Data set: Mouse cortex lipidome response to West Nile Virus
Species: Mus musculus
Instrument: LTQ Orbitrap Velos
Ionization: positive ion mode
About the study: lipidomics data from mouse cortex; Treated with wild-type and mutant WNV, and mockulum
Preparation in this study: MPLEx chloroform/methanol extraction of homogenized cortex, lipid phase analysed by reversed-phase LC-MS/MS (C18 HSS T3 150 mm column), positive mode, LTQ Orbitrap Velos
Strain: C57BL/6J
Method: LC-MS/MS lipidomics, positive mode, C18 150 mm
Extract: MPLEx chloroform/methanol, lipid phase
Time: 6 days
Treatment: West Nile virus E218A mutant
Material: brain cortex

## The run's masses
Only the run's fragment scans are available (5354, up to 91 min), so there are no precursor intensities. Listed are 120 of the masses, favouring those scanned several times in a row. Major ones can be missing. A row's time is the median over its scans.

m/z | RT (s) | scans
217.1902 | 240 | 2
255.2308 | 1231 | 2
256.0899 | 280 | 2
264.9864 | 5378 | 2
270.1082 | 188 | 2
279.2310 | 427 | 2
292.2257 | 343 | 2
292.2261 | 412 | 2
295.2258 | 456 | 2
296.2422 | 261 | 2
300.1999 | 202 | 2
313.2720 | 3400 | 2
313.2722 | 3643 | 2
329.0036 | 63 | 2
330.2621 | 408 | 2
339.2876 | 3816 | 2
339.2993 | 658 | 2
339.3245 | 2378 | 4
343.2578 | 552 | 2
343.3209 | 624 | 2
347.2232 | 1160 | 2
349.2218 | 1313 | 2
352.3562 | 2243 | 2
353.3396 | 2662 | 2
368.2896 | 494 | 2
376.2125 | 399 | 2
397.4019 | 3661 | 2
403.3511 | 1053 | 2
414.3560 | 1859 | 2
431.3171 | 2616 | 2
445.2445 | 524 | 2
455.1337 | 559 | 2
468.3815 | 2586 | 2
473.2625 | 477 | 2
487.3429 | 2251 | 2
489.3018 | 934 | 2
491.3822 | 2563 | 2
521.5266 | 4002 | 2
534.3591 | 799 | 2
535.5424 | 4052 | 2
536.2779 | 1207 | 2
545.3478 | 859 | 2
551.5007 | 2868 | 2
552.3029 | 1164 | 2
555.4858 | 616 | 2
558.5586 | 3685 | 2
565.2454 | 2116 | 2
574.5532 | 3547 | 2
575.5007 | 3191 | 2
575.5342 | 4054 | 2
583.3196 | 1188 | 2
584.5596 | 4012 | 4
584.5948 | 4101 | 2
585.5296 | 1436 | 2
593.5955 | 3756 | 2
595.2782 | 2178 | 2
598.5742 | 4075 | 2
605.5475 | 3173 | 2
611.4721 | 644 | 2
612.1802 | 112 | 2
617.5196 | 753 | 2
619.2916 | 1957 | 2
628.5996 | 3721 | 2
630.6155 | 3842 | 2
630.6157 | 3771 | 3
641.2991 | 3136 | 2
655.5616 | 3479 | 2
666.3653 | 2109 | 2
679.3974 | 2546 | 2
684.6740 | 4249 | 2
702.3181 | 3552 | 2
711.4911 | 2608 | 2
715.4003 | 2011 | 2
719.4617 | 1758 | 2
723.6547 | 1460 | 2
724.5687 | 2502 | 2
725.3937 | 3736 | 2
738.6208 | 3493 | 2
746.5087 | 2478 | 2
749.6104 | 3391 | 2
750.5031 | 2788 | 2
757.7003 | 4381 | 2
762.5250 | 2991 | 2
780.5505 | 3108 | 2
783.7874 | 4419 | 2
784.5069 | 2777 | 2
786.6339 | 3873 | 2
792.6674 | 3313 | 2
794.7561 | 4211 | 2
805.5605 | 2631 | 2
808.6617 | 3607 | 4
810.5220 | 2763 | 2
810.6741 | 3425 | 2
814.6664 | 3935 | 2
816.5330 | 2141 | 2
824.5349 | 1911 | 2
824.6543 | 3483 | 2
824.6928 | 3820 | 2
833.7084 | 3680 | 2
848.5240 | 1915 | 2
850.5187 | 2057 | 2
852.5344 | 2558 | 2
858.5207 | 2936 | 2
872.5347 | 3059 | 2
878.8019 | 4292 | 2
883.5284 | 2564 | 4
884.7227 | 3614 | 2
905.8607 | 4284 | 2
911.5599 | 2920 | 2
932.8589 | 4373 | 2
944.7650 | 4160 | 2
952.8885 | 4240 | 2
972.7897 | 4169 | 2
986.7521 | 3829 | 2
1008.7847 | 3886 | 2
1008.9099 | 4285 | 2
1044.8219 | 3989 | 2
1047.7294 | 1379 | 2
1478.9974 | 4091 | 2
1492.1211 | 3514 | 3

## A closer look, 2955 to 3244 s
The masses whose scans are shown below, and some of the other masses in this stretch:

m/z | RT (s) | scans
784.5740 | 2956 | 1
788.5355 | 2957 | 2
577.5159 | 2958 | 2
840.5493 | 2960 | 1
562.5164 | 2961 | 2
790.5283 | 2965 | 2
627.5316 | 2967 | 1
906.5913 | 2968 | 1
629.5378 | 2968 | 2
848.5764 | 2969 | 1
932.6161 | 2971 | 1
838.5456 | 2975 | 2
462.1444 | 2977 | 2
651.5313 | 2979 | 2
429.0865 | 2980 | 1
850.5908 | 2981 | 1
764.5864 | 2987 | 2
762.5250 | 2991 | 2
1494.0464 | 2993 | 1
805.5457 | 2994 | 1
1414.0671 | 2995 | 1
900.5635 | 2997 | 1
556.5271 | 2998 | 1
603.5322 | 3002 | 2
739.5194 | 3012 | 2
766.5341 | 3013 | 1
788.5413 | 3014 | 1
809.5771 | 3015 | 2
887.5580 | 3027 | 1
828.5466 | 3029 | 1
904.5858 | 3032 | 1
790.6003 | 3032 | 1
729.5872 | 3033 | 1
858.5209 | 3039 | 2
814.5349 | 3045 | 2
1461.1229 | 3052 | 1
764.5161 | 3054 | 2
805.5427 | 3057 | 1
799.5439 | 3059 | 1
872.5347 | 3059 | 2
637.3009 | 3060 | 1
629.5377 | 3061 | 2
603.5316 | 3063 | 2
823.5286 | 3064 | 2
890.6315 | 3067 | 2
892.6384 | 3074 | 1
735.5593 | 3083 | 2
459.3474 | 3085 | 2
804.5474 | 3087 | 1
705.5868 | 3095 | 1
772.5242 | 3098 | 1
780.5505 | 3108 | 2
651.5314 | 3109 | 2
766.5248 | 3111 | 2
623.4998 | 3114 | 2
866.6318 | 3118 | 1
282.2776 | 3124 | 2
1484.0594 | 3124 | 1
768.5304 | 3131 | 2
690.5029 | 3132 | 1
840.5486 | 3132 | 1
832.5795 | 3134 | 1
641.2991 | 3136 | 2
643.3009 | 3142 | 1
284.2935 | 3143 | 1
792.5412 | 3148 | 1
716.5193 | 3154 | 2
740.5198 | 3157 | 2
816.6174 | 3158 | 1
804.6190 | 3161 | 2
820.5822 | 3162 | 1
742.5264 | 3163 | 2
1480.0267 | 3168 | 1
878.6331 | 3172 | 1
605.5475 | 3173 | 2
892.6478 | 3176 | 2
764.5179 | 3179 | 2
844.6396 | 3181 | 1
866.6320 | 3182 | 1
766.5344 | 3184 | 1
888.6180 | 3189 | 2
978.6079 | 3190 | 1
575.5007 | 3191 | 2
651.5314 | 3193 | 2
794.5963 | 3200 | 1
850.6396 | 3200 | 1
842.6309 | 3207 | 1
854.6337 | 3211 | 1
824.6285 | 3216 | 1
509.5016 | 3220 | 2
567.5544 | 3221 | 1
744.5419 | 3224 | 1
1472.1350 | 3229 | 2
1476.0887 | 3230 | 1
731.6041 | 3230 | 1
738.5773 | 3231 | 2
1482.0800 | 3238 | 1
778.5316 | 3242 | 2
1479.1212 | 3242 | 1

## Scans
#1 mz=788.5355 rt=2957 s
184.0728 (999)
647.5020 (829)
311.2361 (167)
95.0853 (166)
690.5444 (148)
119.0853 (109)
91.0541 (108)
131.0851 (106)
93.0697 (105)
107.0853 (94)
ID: Best ion formula, uncertain: C40H80NNaO10P+. This ion alone may not settle the call.
Peaks: 690.5444 C38H77NO7P+; 311.2361 C22H31O+; 131.0851 C10H11+; 119.0853 C9H11+; 107.0853 C8H11+; 95.0853 C7H11+; 93.0697 C7H9+; 91.0541 C7H7+

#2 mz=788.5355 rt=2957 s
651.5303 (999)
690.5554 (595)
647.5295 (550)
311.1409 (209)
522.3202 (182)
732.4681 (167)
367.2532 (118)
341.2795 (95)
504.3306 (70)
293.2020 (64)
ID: Best ion formula, uncertain: C40H80NNaO10P+. This ion alone may not settle the call.
Peaks: 651.5303 C36H76O7P+; 522.3202 C25H49NO8P+; 504.3306 C22H51NO9P+

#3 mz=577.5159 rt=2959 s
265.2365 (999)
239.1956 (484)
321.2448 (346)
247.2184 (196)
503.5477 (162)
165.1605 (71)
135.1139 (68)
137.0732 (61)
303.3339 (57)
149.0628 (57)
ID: Composition C37H69O4+; not identified further. This scan alone may not settle the call.

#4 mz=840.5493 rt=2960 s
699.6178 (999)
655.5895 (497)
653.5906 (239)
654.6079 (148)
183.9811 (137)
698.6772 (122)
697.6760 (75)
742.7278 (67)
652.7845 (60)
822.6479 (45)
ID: Best ion formula, uncertain: C49H79NO8P+. This scan alone may not settle the call. Much of the strong signal is not assigned to this ion.

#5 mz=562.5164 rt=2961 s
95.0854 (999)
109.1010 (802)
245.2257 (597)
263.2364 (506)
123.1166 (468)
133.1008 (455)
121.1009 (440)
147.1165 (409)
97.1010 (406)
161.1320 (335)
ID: Best ion formula, uncertain: C36H68NO3+. This scan alone may not settle the call.
Peaks: 263.2364 C18H31O+; 245.2257 C18H29+; 161.1320 C12H17+; 147.1165 C11H15+; 133.1008 C10H13+; 123.1166 C9H15+; 121.1009 C9H13+; 109.1010 C8H13+; 97.1010 C7H13+; 95.0854 C7H11+

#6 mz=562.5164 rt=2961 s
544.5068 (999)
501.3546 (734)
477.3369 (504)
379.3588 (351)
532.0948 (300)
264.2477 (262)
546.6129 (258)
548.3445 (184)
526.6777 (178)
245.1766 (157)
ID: Best ion formula, uncertain: C36H68NO3+.

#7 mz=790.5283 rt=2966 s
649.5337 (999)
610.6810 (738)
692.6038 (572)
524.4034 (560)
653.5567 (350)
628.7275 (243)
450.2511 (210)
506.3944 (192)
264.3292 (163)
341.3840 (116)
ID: Best ion formula, uncertain: C43H78NNaO8P+. This ion alone may not settle the call.

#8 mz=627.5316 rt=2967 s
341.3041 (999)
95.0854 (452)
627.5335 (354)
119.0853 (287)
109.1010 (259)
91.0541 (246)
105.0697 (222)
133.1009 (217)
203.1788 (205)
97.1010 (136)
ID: Best ion formula, uncertain: C41H71O4+.
Peaks: 627.5335 C41H71O4+ precursor; 341.3041 C21H41O3+; 203.1788 C15H23+; 133.1009 C10H13+; 119.0853 C9H11+; 109.1010 C8H13+; 105.0697 C8H9+; 97.1010 C7H13+; 95.0854 C7H11+; 91.0541 C7H7+

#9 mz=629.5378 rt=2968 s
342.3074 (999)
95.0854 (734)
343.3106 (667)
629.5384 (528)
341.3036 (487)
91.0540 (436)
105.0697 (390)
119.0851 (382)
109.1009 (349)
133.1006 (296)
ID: Best ion formula, uncertain: C41H71O4+. What was isolated is the M+2 isotope of that ion.

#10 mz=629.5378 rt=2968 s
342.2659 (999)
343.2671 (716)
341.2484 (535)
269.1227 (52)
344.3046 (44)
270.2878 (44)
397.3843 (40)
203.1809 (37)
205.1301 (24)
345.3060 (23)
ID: Best ion formula, uncertain: C41H71O4+. What was isolated is the M+2 isotope of that ion.

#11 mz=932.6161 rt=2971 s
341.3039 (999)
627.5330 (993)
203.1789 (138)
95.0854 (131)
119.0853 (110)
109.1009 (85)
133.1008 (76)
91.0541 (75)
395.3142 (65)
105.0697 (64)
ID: By mass alone: 133.1008 C10H13+, 119.0853 C9H11+, 109.1009 C8H13+, 105.0697 C8H9+, 95.0854 C7H11+, 91.0541 C7H7+. No formula scored well. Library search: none.

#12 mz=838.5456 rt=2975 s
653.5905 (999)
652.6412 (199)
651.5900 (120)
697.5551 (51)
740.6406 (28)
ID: Best ion formula, uncertain: C46H79NO10P+. What was isolated is the M+2 isotope of that ion.

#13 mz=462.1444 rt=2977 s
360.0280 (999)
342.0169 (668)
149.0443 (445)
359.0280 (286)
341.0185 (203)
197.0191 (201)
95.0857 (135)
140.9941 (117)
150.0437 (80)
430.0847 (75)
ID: By mass alone: 149.0443 C5H9O5+, 95.0857 C7H11+. No formula scored well. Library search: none.

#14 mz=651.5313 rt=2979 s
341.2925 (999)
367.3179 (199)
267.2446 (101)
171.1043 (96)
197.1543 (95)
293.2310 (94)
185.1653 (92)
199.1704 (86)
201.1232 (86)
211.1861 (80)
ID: Composition C43H71O4+; not identified further. This scan alone may not settle the call. Much of the strong signal is not assigned to this ion.

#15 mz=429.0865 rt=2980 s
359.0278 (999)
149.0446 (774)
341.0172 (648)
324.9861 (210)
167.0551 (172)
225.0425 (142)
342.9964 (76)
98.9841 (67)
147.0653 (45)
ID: Likely siloxane background ion.

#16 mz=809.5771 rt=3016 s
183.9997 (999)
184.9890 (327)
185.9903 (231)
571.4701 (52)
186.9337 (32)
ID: Tentatively the lipid PE 40:6 (C45H78NO8P, [M+NH4]+). This scan alone may not settle the call.
Peaks: 571.4701 C37H63O4+; 183.9997 C3H7NO6P+

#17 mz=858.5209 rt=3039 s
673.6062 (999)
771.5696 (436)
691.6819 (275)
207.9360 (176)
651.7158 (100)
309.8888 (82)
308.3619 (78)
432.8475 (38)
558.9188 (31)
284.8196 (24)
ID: Composition C46H78NNaO10P+; not identified further. This scan alone may not settle the call. Much of the strong signal is not assigned to this ion.

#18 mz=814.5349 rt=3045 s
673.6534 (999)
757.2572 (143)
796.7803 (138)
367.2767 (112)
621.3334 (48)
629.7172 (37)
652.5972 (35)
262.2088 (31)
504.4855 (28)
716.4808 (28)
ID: Composition C47H77NO8P+; not identified further. This scan alone may not settle the call. Much of the strong signal is not assigned to this ion.

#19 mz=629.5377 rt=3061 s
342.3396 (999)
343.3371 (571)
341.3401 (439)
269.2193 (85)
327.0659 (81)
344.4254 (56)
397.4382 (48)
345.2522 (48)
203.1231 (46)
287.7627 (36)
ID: Best ion formula, uncertain: C41H71O4+. What was isolated is the M+2 isotope of that ion.

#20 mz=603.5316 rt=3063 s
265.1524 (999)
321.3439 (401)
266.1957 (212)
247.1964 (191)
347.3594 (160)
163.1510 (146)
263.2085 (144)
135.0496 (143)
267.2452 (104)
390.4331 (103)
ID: Composition C39H71O4+; not identified further. This scan alone may not settle the call.

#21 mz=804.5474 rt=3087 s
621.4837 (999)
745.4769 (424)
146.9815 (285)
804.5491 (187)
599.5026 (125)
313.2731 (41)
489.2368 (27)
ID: Likely formula C44H80NO8P ([M+Na]+, ion C44H80NNaO8P+).
Peaks: 804.5491 C44H80NNaO8P+ precursor; 745.4769 C41H71NaO8P+; 599.5026 C39H67O4+; 313.2731 C19H37O3+; 146.9815 C2H5NaO4P+

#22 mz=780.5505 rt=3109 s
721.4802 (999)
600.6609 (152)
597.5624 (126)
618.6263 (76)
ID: Likely the lipid PC 36:5 (C44H79NO8P, [M]+).
Peaks: 721.4802 C41H70O8P+

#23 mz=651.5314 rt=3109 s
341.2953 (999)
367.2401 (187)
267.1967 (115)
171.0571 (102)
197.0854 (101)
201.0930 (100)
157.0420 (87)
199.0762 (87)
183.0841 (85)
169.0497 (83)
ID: Composition C43H71O4+; not identified further. This scan alone may not settle the call. Much of the strong signal is not assigned to this ion.

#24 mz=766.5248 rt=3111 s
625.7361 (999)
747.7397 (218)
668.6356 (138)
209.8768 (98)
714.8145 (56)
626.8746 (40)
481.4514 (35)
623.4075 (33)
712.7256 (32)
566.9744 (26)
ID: Composition C43H75NO8P+; not identified further. What was isolated is the M+2 isotope of that ion.

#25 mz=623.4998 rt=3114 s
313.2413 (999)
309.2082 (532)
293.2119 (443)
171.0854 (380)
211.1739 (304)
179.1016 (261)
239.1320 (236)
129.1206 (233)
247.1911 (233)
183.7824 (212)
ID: Composition C41H67O4+; not identified further. This scan alone may not settle the call. Much of the strong signal is not assigned to this ion.

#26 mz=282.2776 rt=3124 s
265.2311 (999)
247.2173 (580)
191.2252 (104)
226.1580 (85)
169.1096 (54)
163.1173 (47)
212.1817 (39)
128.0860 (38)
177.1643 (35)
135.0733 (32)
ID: Composition C18H36NO+; not identified further. This scan alone may not settle the call. Much of the strong signal is not assigned to this ion.

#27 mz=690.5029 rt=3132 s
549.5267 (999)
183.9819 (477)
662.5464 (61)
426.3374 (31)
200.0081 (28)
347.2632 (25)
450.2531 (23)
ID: Likely inorganic or metal-containing ion.

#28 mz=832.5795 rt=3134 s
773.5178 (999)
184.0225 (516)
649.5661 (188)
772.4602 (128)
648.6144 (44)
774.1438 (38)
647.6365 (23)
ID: Best ion formula, uncertain: C46H84NNaO8P+. Much of the strong signal is not assigned to this ion.

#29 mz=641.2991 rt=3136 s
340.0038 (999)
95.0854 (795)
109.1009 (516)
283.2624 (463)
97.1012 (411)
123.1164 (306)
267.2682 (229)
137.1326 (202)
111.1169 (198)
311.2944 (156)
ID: By mass alone: 137.1326 C10H17+, 123.1164 C9H15+, 111.1169 C8H15+, 109.1009 C8H13+, 97.1012 C7H13+, 95.0854 C7H11+. No formula scored well. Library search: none.

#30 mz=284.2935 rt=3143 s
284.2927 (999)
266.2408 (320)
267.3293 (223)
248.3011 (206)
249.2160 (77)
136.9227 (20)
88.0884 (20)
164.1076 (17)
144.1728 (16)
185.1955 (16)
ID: Best ion formula, uncertain: C18H38NO+.

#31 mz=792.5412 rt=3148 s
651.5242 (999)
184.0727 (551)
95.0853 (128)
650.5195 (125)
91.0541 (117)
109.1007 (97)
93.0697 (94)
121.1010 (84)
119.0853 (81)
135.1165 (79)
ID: Mass differences fit C2H8NO4P to 651.5242. By mass alone: 135.1165 C10H15+, 121.1010 C9H13+, 119.0853 C9H11+, 109.1007 C8H13+, 95.0853 C7H11+, 93.0697 C7H9+, 91.0541 C7H7+. No formula scored well. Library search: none.

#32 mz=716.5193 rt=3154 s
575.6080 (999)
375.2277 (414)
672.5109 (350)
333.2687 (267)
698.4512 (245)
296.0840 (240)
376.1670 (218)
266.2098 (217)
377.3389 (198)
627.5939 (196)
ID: Best ion formula, uncertain: C39H75NO8P+.

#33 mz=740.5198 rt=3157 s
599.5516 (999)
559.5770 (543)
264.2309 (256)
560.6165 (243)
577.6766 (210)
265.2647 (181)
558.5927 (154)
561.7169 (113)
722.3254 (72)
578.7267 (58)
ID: Best ion formula, uncertain: C41H75NO8P+.

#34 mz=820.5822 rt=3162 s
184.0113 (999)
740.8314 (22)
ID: Best ion formula, uncertain: C47H83NO8P+.

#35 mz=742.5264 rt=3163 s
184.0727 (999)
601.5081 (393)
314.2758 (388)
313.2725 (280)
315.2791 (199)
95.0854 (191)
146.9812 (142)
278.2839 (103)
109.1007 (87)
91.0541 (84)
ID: Best ion formula, uncertain: C41H75NO8P+. What was isolated is the M+2 isotope of that ion.

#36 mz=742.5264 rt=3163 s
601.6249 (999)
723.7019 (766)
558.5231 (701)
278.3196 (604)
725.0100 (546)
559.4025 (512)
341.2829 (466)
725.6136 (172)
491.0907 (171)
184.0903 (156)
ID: Best ion formula, uncertain: C41H75NO8P+. What was isolated is the M+2 isotope of that ion.

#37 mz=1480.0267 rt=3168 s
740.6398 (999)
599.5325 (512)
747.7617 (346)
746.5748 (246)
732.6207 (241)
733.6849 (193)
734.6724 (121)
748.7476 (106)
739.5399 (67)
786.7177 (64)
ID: Best ion formula, uncertain: C82H149N2O16P2+. This ion alone may not settle the call. Much of the strong signal is not assigned to this ion.

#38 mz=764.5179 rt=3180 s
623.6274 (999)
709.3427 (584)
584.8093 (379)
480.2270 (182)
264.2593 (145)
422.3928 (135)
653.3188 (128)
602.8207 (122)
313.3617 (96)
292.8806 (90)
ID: Best ion formula, uncertain: C43H75NO8P+. This scan alone may not settle the call. Much of the strong signal is not assigned to this ion.

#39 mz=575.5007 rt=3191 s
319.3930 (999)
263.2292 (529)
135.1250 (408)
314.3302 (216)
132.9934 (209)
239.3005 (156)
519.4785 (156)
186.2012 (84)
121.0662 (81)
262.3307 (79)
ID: Composition C37H67O4+; not identified further. This scan alone may not settle the call.

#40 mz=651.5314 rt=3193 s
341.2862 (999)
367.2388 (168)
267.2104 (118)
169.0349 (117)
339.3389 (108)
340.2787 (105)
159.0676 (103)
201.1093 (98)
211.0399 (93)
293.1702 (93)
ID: Composition C43H71O4+; not identified further. This scan alone may not settle the call.

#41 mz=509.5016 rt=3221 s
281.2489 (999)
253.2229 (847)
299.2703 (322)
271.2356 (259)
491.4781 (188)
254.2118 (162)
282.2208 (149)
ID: Composition C32H65N2O2+; not identified further. This scan alone may not settle the call.

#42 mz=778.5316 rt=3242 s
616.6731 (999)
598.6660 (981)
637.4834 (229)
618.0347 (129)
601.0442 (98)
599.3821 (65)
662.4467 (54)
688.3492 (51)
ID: Composition C44H77NO8P+; not identified further. This scan alone may not settle the call. Much of the strong signal is not assigned to this ion.

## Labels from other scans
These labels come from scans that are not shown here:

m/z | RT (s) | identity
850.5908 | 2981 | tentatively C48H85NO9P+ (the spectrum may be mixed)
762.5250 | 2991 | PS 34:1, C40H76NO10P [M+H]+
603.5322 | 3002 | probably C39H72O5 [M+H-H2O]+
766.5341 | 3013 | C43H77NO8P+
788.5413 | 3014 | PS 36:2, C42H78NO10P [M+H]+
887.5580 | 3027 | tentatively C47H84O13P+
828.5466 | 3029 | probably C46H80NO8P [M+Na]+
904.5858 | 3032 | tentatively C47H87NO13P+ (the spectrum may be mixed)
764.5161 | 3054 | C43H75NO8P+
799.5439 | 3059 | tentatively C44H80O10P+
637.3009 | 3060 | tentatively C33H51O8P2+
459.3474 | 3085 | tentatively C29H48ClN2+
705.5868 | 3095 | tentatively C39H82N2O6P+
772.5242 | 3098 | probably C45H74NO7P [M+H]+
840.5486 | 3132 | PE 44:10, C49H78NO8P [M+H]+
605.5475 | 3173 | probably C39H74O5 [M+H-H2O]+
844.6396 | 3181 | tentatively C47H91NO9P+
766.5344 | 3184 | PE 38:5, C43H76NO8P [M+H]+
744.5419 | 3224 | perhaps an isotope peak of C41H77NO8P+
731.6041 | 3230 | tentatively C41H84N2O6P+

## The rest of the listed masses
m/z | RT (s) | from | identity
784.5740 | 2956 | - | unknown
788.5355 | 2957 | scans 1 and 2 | tentatively C40H80NNaO10P+
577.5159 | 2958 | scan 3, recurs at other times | probably C37H69O4+ (perhaps background, or a peak's tail)
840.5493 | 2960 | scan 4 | tentatively C49H79NO8P+ (the spectrum may be mixed)
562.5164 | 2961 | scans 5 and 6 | tentatively C36H68NO3+
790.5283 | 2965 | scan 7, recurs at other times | tentatively C43H78NNaO8P+ (perhaps background, or a peak's tail)
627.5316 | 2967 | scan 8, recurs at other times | tentatively C41H71O4+ (perhaps background, or a peak's tail)
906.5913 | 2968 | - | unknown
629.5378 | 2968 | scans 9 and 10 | perhaps an isotope peak of C41H71O4+
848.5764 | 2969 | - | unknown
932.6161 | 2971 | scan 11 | unknown
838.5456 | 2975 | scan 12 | perhaps an isotope peak of C46H79NO10P+
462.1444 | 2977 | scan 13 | unknown
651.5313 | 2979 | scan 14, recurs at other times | probably C43H71O4+ (the spectrum may be mixed) (perhaps background, or a peak's tail)
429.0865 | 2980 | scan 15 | probably a siloxane background ion
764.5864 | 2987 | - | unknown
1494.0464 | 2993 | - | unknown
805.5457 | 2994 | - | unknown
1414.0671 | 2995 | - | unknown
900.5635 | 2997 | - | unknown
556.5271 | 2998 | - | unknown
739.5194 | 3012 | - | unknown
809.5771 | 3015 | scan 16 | tentatively PE 40:6, C45H78NO8P [M+NH4]+
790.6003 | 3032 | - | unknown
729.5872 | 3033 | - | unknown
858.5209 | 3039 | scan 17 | probably C46H78NNaO10P+ (the spectrum may be mixed)
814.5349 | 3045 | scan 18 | probably C47H77NO8P+ (the spectrum may be mixed)
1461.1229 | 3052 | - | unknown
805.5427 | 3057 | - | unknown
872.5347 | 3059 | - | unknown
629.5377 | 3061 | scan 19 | perhaps an isotope peak of C41H71O4+
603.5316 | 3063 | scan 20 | probably C39H71O4+
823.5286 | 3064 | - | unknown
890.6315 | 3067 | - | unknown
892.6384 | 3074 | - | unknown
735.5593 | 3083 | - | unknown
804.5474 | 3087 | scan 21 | probably C44H80NO8P [M+Na]+
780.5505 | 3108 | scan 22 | likely PC 36:5, C44H79NO8P [M]+
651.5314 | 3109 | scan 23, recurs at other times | probably C43H71O4+ (the spectrum may be mixed) (perhaps background, or a peak's tail)
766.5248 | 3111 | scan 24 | perhaps an isotope peak of C43H75NO8P+
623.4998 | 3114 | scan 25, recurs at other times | probably C41H67O4+ (the spectrum may be mixed) (perhaps background, or a peak's tail)
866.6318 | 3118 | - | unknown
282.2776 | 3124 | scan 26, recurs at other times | probably C18H36NO+ (the spectrum may be mixed) (perhaps background, or a peak's tail)
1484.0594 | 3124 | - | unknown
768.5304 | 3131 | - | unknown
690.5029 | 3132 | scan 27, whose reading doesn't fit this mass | unknown
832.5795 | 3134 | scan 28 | tentatively C46H84NNaO8P+ (the spectrum may be mixed)
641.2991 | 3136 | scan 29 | unknown
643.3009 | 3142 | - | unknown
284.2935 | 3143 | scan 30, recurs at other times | tentatively C18H38NO+ (perhaps background, or a peak's tail)
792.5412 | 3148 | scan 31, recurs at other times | unknown (perhaps background, or a peak's tail)
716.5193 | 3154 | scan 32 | tentatively C39H75NO8P+
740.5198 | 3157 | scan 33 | tentatively C41H75NO8P+
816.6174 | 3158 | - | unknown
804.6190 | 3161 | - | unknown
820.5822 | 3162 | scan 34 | tentatively C47H83NO8P+
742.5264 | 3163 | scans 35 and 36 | perhaps an isotope peak of C41H75NO8P+
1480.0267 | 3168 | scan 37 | tentatively C82H149N2O16P2+ (the spectrum may be mixed)
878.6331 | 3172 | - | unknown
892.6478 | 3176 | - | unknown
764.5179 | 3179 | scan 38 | tentatively C43H75NO8P+ (the spectrum may be mixed)
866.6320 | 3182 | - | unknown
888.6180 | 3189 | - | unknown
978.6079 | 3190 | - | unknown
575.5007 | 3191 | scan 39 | probably C37H67O4+
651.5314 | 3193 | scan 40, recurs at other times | probably C43H71O4+ (perhaps background, or a peak's tail)
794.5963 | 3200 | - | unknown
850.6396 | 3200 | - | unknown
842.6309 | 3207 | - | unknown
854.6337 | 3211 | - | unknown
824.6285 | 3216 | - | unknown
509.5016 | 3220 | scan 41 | probably C32H65N2O2+
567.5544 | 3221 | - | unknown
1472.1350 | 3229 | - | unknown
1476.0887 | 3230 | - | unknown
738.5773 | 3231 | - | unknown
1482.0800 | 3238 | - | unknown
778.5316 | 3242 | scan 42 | probably C44H77NO8P+ (the spectrum may be mixed)
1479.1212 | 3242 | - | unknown